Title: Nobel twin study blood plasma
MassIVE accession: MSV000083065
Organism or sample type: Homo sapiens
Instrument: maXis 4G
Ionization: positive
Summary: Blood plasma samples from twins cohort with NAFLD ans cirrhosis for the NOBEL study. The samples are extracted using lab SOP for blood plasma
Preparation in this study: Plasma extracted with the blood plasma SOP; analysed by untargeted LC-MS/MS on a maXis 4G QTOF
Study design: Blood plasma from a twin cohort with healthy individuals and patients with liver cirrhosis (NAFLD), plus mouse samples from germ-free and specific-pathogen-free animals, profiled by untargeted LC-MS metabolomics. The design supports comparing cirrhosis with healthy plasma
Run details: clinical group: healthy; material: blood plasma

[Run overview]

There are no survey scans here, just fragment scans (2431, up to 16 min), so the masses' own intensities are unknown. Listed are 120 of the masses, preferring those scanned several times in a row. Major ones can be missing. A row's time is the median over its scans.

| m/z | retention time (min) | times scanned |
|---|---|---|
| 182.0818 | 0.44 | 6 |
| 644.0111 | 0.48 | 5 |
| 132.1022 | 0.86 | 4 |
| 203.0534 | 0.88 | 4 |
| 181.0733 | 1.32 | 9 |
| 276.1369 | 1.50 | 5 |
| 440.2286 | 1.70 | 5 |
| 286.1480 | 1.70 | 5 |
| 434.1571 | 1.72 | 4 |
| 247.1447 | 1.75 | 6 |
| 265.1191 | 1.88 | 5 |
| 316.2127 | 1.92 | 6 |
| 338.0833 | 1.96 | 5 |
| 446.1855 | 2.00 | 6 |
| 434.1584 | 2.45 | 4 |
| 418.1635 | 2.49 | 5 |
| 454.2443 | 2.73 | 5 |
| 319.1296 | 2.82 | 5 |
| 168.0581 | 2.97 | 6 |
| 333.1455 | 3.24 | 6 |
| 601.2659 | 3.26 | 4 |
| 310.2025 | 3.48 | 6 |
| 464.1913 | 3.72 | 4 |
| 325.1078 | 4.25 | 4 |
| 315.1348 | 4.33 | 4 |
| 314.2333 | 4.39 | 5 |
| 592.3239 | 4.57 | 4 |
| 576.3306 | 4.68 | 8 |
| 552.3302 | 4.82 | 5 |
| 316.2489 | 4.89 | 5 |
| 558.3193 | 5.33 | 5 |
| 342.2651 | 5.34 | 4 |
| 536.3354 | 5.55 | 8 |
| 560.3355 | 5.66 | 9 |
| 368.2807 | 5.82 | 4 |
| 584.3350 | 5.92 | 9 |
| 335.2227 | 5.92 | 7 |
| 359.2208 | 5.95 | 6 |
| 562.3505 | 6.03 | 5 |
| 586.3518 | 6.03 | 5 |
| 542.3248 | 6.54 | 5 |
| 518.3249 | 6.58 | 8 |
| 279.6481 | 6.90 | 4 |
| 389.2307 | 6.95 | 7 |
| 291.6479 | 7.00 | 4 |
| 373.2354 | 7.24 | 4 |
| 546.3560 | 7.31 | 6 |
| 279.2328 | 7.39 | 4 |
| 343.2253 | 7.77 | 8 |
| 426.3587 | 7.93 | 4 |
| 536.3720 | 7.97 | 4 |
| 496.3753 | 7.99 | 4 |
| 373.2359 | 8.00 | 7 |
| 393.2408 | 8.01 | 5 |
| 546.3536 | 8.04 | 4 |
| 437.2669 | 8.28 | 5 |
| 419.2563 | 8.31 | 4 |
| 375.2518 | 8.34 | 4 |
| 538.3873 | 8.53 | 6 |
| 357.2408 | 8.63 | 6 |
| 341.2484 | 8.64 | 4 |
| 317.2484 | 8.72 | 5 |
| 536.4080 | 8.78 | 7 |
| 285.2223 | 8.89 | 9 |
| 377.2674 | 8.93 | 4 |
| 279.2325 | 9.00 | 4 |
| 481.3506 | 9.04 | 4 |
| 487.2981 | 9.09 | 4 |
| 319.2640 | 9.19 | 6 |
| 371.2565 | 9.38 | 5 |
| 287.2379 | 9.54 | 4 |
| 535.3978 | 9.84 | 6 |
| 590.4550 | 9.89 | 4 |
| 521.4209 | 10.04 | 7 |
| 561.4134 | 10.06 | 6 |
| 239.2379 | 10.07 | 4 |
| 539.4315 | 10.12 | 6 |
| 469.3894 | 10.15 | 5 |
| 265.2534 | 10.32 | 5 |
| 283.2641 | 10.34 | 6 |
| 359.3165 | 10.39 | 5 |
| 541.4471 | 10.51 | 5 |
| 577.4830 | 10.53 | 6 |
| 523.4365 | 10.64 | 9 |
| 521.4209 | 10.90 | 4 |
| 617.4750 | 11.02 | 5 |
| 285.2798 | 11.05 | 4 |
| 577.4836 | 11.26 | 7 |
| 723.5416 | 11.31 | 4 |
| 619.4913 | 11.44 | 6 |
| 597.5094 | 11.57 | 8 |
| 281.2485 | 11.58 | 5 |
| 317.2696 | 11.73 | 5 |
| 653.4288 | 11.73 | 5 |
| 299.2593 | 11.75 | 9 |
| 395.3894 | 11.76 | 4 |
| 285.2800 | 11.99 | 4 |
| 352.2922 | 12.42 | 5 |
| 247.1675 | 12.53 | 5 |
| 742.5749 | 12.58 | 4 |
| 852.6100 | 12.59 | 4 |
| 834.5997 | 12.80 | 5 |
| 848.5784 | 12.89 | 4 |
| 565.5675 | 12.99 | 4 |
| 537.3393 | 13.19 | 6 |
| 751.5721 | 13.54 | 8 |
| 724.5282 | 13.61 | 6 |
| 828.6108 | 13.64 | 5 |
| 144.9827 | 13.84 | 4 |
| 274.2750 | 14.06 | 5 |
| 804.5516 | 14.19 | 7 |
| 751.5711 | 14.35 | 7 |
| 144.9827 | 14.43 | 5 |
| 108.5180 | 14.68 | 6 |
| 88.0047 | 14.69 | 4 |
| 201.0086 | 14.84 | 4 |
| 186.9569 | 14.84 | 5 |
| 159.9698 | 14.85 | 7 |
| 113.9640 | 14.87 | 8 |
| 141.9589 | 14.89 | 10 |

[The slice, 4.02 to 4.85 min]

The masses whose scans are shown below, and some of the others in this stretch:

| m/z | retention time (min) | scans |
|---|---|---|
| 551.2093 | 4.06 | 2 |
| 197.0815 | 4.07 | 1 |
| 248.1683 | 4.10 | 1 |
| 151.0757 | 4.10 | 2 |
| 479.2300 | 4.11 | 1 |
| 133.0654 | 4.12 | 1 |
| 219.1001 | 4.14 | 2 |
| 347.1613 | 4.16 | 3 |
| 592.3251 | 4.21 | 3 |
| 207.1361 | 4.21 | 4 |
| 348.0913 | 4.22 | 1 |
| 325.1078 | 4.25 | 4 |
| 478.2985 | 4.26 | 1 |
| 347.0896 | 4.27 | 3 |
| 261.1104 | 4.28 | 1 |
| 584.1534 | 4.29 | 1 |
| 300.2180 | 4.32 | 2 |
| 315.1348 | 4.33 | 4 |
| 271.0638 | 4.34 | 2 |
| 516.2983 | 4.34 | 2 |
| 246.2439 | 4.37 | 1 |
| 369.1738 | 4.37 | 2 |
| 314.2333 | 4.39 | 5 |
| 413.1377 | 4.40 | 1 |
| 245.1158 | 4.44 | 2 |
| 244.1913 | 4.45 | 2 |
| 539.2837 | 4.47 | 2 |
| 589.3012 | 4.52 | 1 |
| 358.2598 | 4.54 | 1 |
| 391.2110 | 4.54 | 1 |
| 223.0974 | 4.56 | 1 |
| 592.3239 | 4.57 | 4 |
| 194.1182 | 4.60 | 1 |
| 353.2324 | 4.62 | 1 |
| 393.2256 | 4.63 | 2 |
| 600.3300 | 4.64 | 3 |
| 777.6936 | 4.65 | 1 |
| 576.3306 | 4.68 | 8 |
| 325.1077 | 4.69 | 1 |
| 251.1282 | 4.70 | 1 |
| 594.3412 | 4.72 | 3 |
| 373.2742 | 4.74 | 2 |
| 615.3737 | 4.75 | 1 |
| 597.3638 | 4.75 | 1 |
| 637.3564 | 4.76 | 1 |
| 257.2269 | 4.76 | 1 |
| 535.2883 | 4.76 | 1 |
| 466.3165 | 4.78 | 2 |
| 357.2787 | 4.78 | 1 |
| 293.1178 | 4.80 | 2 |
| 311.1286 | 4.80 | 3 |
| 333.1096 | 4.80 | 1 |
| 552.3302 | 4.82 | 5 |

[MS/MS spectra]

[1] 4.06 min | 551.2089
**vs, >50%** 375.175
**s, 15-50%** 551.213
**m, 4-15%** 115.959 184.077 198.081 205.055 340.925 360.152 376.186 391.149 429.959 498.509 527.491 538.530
Best ion formula, uncertain: C25H36NaO12+. A better scan would help confirm this.

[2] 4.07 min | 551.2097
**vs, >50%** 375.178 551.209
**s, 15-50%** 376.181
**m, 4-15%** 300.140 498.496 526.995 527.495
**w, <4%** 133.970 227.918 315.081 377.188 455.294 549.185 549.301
Best ion formula, uncertain: C25H36NaO12+. A better scan would help confirm this. (p = 0.77).
Assigned peaks: 375.178 C19H28NaO6+ loss of C6H8O6 | 551.209 C25H36NaO12+ precursor

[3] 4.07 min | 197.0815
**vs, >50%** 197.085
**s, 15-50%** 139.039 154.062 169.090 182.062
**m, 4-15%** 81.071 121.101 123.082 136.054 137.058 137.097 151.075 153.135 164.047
Fragments with one fitting formula: 137.097 C9H13O+, 121.101 C9H13+, 81.071 C6H9+.

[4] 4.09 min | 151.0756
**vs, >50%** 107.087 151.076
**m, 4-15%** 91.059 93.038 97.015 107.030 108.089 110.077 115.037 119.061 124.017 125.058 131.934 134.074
C9H11O2+; most likely C9H10O2 as [M+H]+. No structure assigned. (p = 0.87).
Assigned peaks: 107.087 C8H11+ loss of CO2 | 134.074 C9H10O+• | 151.076 C9H11O2+ precursor
Structure candidates for C9H10O2 [M+H]+, most likely first: Hydrocinnamic acid, O=C(O)CCc1ccccc1: 24% | 3,5-dimethylbenzoic acid, Cc1cc(C)cc(C(=O)O)c1: 5% | 3,4-Dimethylbenzoic acid, Cc1ccc(C(=O)O)cc1C: 3% | other: 68%

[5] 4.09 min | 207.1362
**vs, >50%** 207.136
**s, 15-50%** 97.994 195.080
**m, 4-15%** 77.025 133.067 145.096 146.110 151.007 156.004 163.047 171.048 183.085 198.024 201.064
Best ion formula, uncertain: C11H20NaO2+. This ion alone may not settle the call. Much of the strong signal is not assigned to this ion.

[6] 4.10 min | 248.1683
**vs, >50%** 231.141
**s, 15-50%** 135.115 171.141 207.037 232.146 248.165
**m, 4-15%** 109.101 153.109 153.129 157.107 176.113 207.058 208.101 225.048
Best ion formula, uncertain: C12H26NO2S+. A better scan would help confirm this.

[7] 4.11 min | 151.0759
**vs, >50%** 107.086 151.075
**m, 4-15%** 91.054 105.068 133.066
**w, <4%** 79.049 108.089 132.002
Composition C9H11O2+; not identified further. A better scan would help confirm this. (p = 0.98).
Assigned peaks: 91.054 C7H7+ loss of C2H4O2 | 107.086 C8H11+ loss of CO2 | 151.075 C9H11O2+ precursor

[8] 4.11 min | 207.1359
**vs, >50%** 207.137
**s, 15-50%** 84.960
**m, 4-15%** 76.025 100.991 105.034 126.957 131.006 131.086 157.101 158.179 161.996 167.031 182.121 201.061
Fragments with one fitting formula: 131.086 C10H11+.

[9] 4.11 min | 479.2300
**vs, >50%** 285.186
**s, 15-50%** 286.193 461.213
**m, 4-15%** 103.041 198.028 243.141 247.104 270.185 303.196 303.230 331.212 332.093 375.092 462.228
Best ion formula, uncertain: C25H35O9+. A better scan would help confirm this. (p = 0.77).
Assigned peaks: 285.186 C19H25O2+ loss of C6H10O7 | 286.193 C19H26O2+• | 303.196 C19H27O3+ loss of C6H8O6 | 331.212 C17H31O6+ loss of C8H4O3

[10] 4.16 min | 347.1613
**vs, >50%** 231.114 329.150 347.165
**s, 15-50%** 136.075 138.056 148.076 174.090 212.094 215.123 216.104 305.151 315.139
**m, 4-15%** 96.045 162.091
Neutral losses: H2O to 329.150, C2H2O to 305.151. Formula candidates: C18H23N2O5+ 0.84. If right, neutral C18H22N2O5, [M+H]+. Assuming C18H23N2O5+: fragment formulas: 329.150 C18H21N2O4+, 305.151 C16H21N2O4+, 231.114 C13H15N2O2+, 162.091 C10H12NO+, 148.076 C9H10NO+, 138.056 C7H8NO2+, 136.075 C8H10NO+, 96.045 C5H6NO+.

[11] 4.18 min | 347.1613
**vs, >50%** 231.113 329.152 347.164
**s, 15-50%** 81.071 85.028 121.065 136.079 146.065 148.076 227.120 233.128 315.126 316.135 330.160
Neutral losses: H2O to 329.152. Fragments with one fitting formula: 85.028 C4H5O2+, 81.071 C6H9+.

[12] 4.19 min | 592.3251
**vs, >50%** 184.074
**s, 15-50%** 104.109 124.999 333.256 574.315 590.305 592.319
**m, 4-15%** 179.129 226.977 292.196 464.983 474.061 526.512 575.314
C28H51NO10P+; most likely C28H50NO10P as [M+H]+. No structure assigned. (p = 0.77).
Assigned peaks: 124.999 C2H6O4P+ | 179.129 C8H19O4+ | 184.074 C5H15NO4P+ | 333.256 C18H38O3P+ | 574.315 C28H49NO9P+ loss of H2O
Structure candidates for C28H50NO10P [M+H]+, most likely first: 2-(prostaglandin H2)-glycero-3-phosphocholine, CCCCCC(O)C=CC1C2CC(OO2)C1CC=CCCCC(=O)OC(CO)COP(=O)([O-])OCC[N+](C)(C)C: 37% | 2-(prostaglandin E2)-glycero-3-phosphocholine, CCCCCC(O)C=CC1C(O)CC(=O)C1CC=CCCCC(=O)OC(CO)COP(=O)([O-])OCC[N+](C)(C)C: 32% | other: 31%

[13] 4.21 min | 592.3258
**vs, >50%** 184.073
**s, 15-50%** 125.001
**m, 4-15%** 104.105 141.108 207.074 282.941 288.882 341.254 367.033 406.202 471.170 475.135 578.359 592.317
C28H51NO10P+; most likely C28H50NO10P as [M+H]+. No structure assigned. (p = 0.76). Class: Fatty Acyls.
Assigned peaks: 125.001 C2H6O4P+ | 184.073 C5H15NO4P+ | 406.202 C18H33NO7P+ loss of C10H18O3
Structure candidates for C28H50NO10P [M+H]+, most likely first: 2-(prostaglandin H2)-glycero-3-phosphocholine, CCCCCC(O)C=CC1C2CC(OO2)C1CC=CCCCC(=O)OC(CO)COP(=O)([O-])OCC[N+](C)(C)C: 39% | 2-(prostaglandin E2)-glycero-3-phosphocholine, CCCCCC(O)C=CC1C(O)CC(=O)C1CC=CCCCC(=O)OC(CO)COP(=O)([O-])OCC[N+](C)(C)C: 32% | other: 29%

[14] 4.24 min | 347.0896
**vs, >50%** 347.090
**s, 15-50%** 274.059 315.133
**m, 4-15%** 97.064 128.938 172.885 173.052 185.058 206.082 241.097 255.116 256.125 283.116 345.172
Best ion formula, uncertain: C19H16NaO5+.

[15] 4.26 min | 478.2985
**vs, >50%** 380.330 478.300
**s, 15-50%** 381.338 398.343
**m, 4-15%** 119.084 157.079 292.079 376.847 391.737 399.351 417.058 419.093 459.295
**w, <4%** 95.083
Best ion formula, uncertain: C27H44NO4S+. (p = 0.63).
Assigned peaks: 380.330 C27H42N+ loss of H2O4S | 381.338 C27H43N+• | 398.343 C27H44NO+ loss of SO3 | 478.300 C27H44NO4S+ precursor

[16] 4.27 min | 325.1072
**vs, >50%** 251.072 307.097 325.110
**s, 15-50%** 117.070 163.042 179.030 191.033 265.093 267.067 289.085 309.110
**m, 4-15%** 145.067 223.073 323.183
Neutral losses: H2O to 307.097, 2 H2O to 289.085. Fragments with one fitting formula: 117.070 C9H9+.

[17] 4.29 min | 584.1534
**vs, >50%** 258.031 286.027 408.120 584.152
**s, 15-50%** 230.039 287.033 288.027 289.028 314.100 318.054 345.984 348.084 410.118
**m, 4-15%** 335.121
Best ion formula, uncertain: C26H31ClNO12+. (p = 0.57).
Assigned peaks: 230.039 C13H9ClNO+ | 258.031 C14H9ClNO2+ | 286.027 C15H9ClNO3+ | 288.027 C11H11ClNO6+ | 314.100 C11H21ClNO7+ | 348.084 C14H19ClNO7+ | 408.120 C20H23ClNO6+ loss of C6H8O6 | 410.118 C23H21ClNO4+ | 584.152 C26H31ClNO12+ precursor
Structure candidates for C26H30ClNO12 [M+H]+, most likely first: CCOC(=O)c1c(COCC(=O)OC2OC(CO)C(O)C(O)C2O)nc(C)c(C(=O)OC)c1-c1ccccc1Cl (in silico): 11% | other: 89%

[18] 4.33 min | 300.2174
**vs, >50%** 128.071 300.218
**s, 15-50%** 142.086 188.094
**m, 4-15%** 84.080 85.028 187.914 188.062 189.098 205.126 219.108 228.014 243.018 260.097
Composition C16H30NO4+; not identified further.

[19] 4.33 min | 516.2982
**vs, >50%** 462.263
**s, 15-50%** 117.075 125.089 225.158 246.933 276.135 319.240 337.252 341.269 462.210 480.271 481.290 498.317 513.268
Composition C26H46NO7S+; not identified further. A better scan would help confirm this.

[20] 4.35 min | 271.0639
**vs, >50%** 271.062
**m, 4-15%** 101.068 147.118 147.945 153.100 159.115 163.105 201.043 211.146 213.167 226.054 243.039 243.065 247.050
Fragments with one fitting formula: 147.118 C11H15+.

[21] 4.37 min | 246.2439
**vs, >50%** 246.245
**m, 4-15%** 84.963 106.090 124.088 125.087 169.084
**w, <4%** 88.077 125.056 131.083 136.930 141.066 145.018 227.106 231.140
Fragments with one fitting formula: 88.077 C4H10NO+.

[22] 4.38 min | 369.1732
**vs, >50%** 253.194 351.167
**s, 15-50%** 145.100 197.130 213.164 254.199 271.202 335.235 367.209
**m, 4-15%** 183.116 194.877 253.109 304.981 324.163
Composition C19H29O5S+; not identified further. Much of the strong signal is not assigned to this ion.

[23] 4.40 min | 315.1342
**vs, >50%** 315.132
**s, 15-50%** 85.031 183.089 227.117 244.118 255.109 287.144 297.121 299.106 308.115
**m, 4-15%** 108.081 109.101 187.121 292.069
Fragments with one fitting formula: 109.101 C8H13+, 108.081 C7H10N+.

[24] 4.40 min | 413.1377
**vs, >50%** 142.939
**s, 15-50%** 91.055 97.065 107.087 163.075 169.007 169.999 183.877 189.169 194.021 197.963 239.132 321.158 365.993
Fragments with one fitting formula: 91.055 C7H7+. Possible markers: 91.055 (benzyl or tropylium).

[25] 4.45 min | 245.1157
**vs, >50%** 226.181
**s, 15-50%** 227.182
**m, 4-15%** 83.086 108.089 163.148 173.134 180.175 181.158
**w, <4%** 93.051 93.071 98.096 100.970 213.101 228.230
Best ion formula, uncertain: C13H18NaO3+. A better scan would help confirm this. Much of the strong signal is not assigned to this ion.

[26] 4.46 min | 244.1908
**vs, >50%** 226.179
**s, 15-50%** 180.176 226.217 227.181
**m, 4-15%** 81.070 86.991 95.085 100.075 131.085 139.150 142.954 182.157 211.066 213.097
C13H26NO3+; most likely C13H25NO3 as [M+H]+. No structure assigned. (p = 0.82).
Assigned peaks: 81.070 C6H9+ loss of C7H17NO3 | 95.085 C7H11+ loss of C6H15NO3 | 100.075 C5H10NO+ loss of C8H16O2 | 131.085 C10H11+ | 226.179 C13H24NO2+ loss of H2O
Structure candidates for C13H25NO3 [M+H]+, most likely first: N-Undecanoylglycine, CCCCCCCCCCC(=O)NCC(=O)O: 38% | other: 62%

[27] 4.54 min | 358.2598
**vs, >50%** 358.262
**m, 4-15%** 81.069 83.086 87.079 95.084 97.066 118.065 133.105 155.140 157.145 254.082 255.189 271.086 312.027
Best ion formula, uncertain: C19H36NO5+. A better scan would help confirm this.

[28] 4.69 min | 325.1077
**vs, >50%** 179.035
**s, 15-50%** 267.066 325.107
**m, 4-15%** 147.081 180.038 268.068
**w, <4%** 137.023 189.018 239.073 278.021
C19H17O5+; most likely C19H16O5 as [M+H]+. No structure assigned. (p = 1.00). Class: Coumarins and derivatives.
Assigned peaks: 147.081 C10H11O+ loss of C9H6O4 | 179.035 C9H7O4+ loss of C10H10O | 267.066 C16H11O4+ loss of C3H6O | 325.107 C19H17O5+ precursor
Structure candidates for C19H16O5 [M+H]+, most likely first: 6-hydroxywarfarin, CC(=O)CC(c1ccccc1)c1c(O)c2cc(O)ccc2oc1=O: 46% | 7-Hydroxywarfarin, CC(=O)CC(c1ccccc1)c1c(O)c2ccc(O)cc2oc1=O: 25% | R-8-Hydroxywarfarin, CC(=O)CC(c1ccccc1)c1c(O)c2cccc(O)c2oc1=O: 17% | other: 12%

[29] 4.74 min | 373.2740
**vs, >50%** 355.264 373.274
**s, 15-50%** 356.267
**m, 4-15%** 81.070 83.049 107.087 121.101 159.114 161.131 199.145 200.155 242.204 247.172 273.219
Composition C24H37O3+; not identified further. (p = 0.99). Class: Steroids and steroid derivatives.
Assigned peaks: 81.070 C6H9+ | 83.049 C5H7O+ | 107.087 C8H11+ | 121.101 C9H13+ | 355.264 C24H35O2+ loss of H2O | 373.274 C24H37O3+ precursor

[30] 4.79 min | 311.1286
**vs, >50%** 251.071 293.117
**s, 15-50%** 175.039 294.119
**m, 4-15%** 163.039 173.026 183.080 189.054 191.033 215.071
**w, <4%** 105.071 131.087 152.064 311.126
Composition C19H19O4+; not identified further. (p = 1.00). Class: Coumarins and derivatives.
Assigned peaks: 163.039 C9H7O3+ loss of C10H12O | 175.039 C10H7O3+ loss of C9H12O | 183.080 C13H11O+ loss of C6H8O3 | 189.054 C11H9O3+ loss of C8H10O | 191.033 C10H7O4+ loss of C9H12 | 215.071 C13H11O3+ loss of C6H8O | 251.071 C16H11O3+ loss of C3H8O | 293.117 C19H17O3+ loss of H2O | 311.126 C19H19O4+ precursor

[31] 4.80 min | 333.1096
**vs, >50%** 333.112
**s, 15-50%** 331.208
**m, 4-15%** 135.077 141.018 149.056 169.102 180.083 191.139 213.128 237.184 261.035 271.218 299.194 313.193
Best ion formula, uncertain: C19H18NaO4+. This ion alone may not settle the call.

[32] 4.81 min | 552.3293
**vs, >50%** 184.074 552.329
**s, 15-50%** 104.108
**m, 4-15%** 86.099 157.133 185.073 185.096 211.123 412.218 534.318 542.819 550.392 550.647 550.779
Composition C26H51NO9P+; not identified further. (p = 0.99).
Assigned peaks: 104.108 C5H14NO+ | 184.074 C5H15NO4P+ | 185.096 C13H13O+ | 534.318 C26H49NO8P+ loss of H2O | 552.329 C26H51NO9P+ precursor

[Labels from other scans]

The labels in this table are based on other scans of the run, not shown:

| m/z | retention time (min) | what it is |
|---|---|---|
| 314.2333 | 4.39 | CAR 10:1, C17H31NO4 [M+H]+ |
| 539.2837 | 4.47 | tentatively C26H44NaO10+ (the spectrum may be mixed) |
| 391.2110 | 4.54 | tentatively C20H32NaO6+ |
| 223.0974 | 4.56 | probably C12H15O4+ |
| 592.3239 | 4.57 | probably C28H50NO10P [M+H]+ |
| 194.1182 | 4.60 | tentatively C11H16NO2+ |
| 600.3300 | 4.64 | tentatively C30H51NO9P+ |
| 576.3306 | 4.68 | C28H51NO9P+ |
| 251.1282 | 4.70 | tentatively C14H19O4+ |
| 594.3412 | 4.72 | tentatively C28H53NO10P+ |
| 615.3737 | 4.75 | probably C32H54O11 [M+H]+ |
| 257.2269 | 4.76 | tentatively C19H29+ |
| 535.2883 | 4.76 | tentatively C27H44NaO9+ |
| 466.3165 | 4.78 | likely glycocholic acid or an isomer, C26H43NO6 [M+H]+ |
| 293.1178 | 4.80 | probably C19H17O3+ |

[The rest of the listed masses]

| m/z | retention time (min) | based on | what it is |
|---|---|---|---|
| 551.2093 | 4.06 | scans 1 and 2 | tentatively C25H36NaO12+ |
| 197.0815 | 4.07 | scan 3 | unlabelled |
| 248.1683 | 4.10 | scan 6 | tentatively C12H26NO2S+ |
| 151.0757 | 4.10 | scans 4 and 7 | probably C9H10O2 [M+H]+ |
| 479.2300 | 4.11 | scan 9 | tentatively C25H35O9+ |
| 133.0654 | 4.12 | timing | probably [M+H-H2O]+ of the molecule that gives 151.0757 (C9H10O2) |
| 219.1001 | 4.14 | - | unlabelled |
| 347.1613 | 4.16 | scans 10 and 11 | unlabelled |
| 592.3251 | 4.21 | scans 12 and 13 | probably C28H50NO10P [M+H]+ |
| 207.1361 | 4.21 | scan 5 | tentatively C11H20NaO2+ (the spectrum may be mixed) |
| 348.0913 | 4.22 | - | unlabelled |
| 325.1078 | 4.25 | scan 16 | unlabelled |
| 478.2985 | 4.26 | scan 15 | tentatively C27H44NO4S+ |
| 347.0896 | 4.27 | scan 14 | tentatively C19H16NaO5+ |
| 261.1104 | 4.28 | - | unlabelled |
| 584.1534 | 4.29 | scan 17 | tentatively C26H31ClNO12+ |
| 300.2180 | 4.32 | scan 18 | probably C16H30NO4+ |
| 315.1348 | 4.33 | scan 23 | unlabelled |
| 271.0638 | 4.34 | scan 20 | unlabelled |
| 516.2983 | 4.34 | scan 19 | probably C26H46NO7S+ |
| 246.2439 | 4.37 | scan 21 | unlabelled |
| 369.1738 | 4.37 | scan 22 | probably C19H29O5S+ (the spectrum may be mixed) |
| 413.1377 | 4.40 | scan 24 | unlabelled |
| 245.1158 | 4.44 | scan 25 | tentatively C13H18NaO3+ (the spectrum may be mixed) |
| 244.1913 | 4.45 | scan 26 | probably C13H25NO3 [M+H]+ |
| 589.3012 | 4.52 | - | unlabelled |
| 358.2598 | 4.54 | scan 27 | tentatively C19H36NO5+ |
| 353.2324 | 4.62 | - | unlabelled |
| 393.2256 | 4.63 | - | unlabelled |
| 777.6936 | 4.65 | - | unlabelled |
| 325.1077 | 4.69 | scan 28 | probably C19H16O5 [M+H]+ |
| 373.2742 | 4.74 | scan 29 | C24H37O3+ |
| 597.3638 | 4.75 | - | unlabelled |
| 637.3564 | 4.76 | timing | probably [M+Na]+ of the molecule that gives 615.3737 (C32H54O11) |
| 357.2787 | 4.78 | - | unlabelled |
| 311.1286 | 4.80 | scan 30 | C19H19O4+ |
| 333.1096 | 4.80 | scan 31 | tentatively C19H18NaO4+ |
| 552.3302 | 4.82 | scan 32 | C26H51NO9P+ |

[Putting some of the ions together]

- At 4.10 min, 2 masses probably come from one molecule, C9H10O2: 151.0757 [M+H]+ and 133.0654 [M+H-H2O]+.
- At 4.75 min, 2 masses probably come from one molecule, C32H54O11: 615.3737 [M+H]+ and 637.3564 [M+Na]+.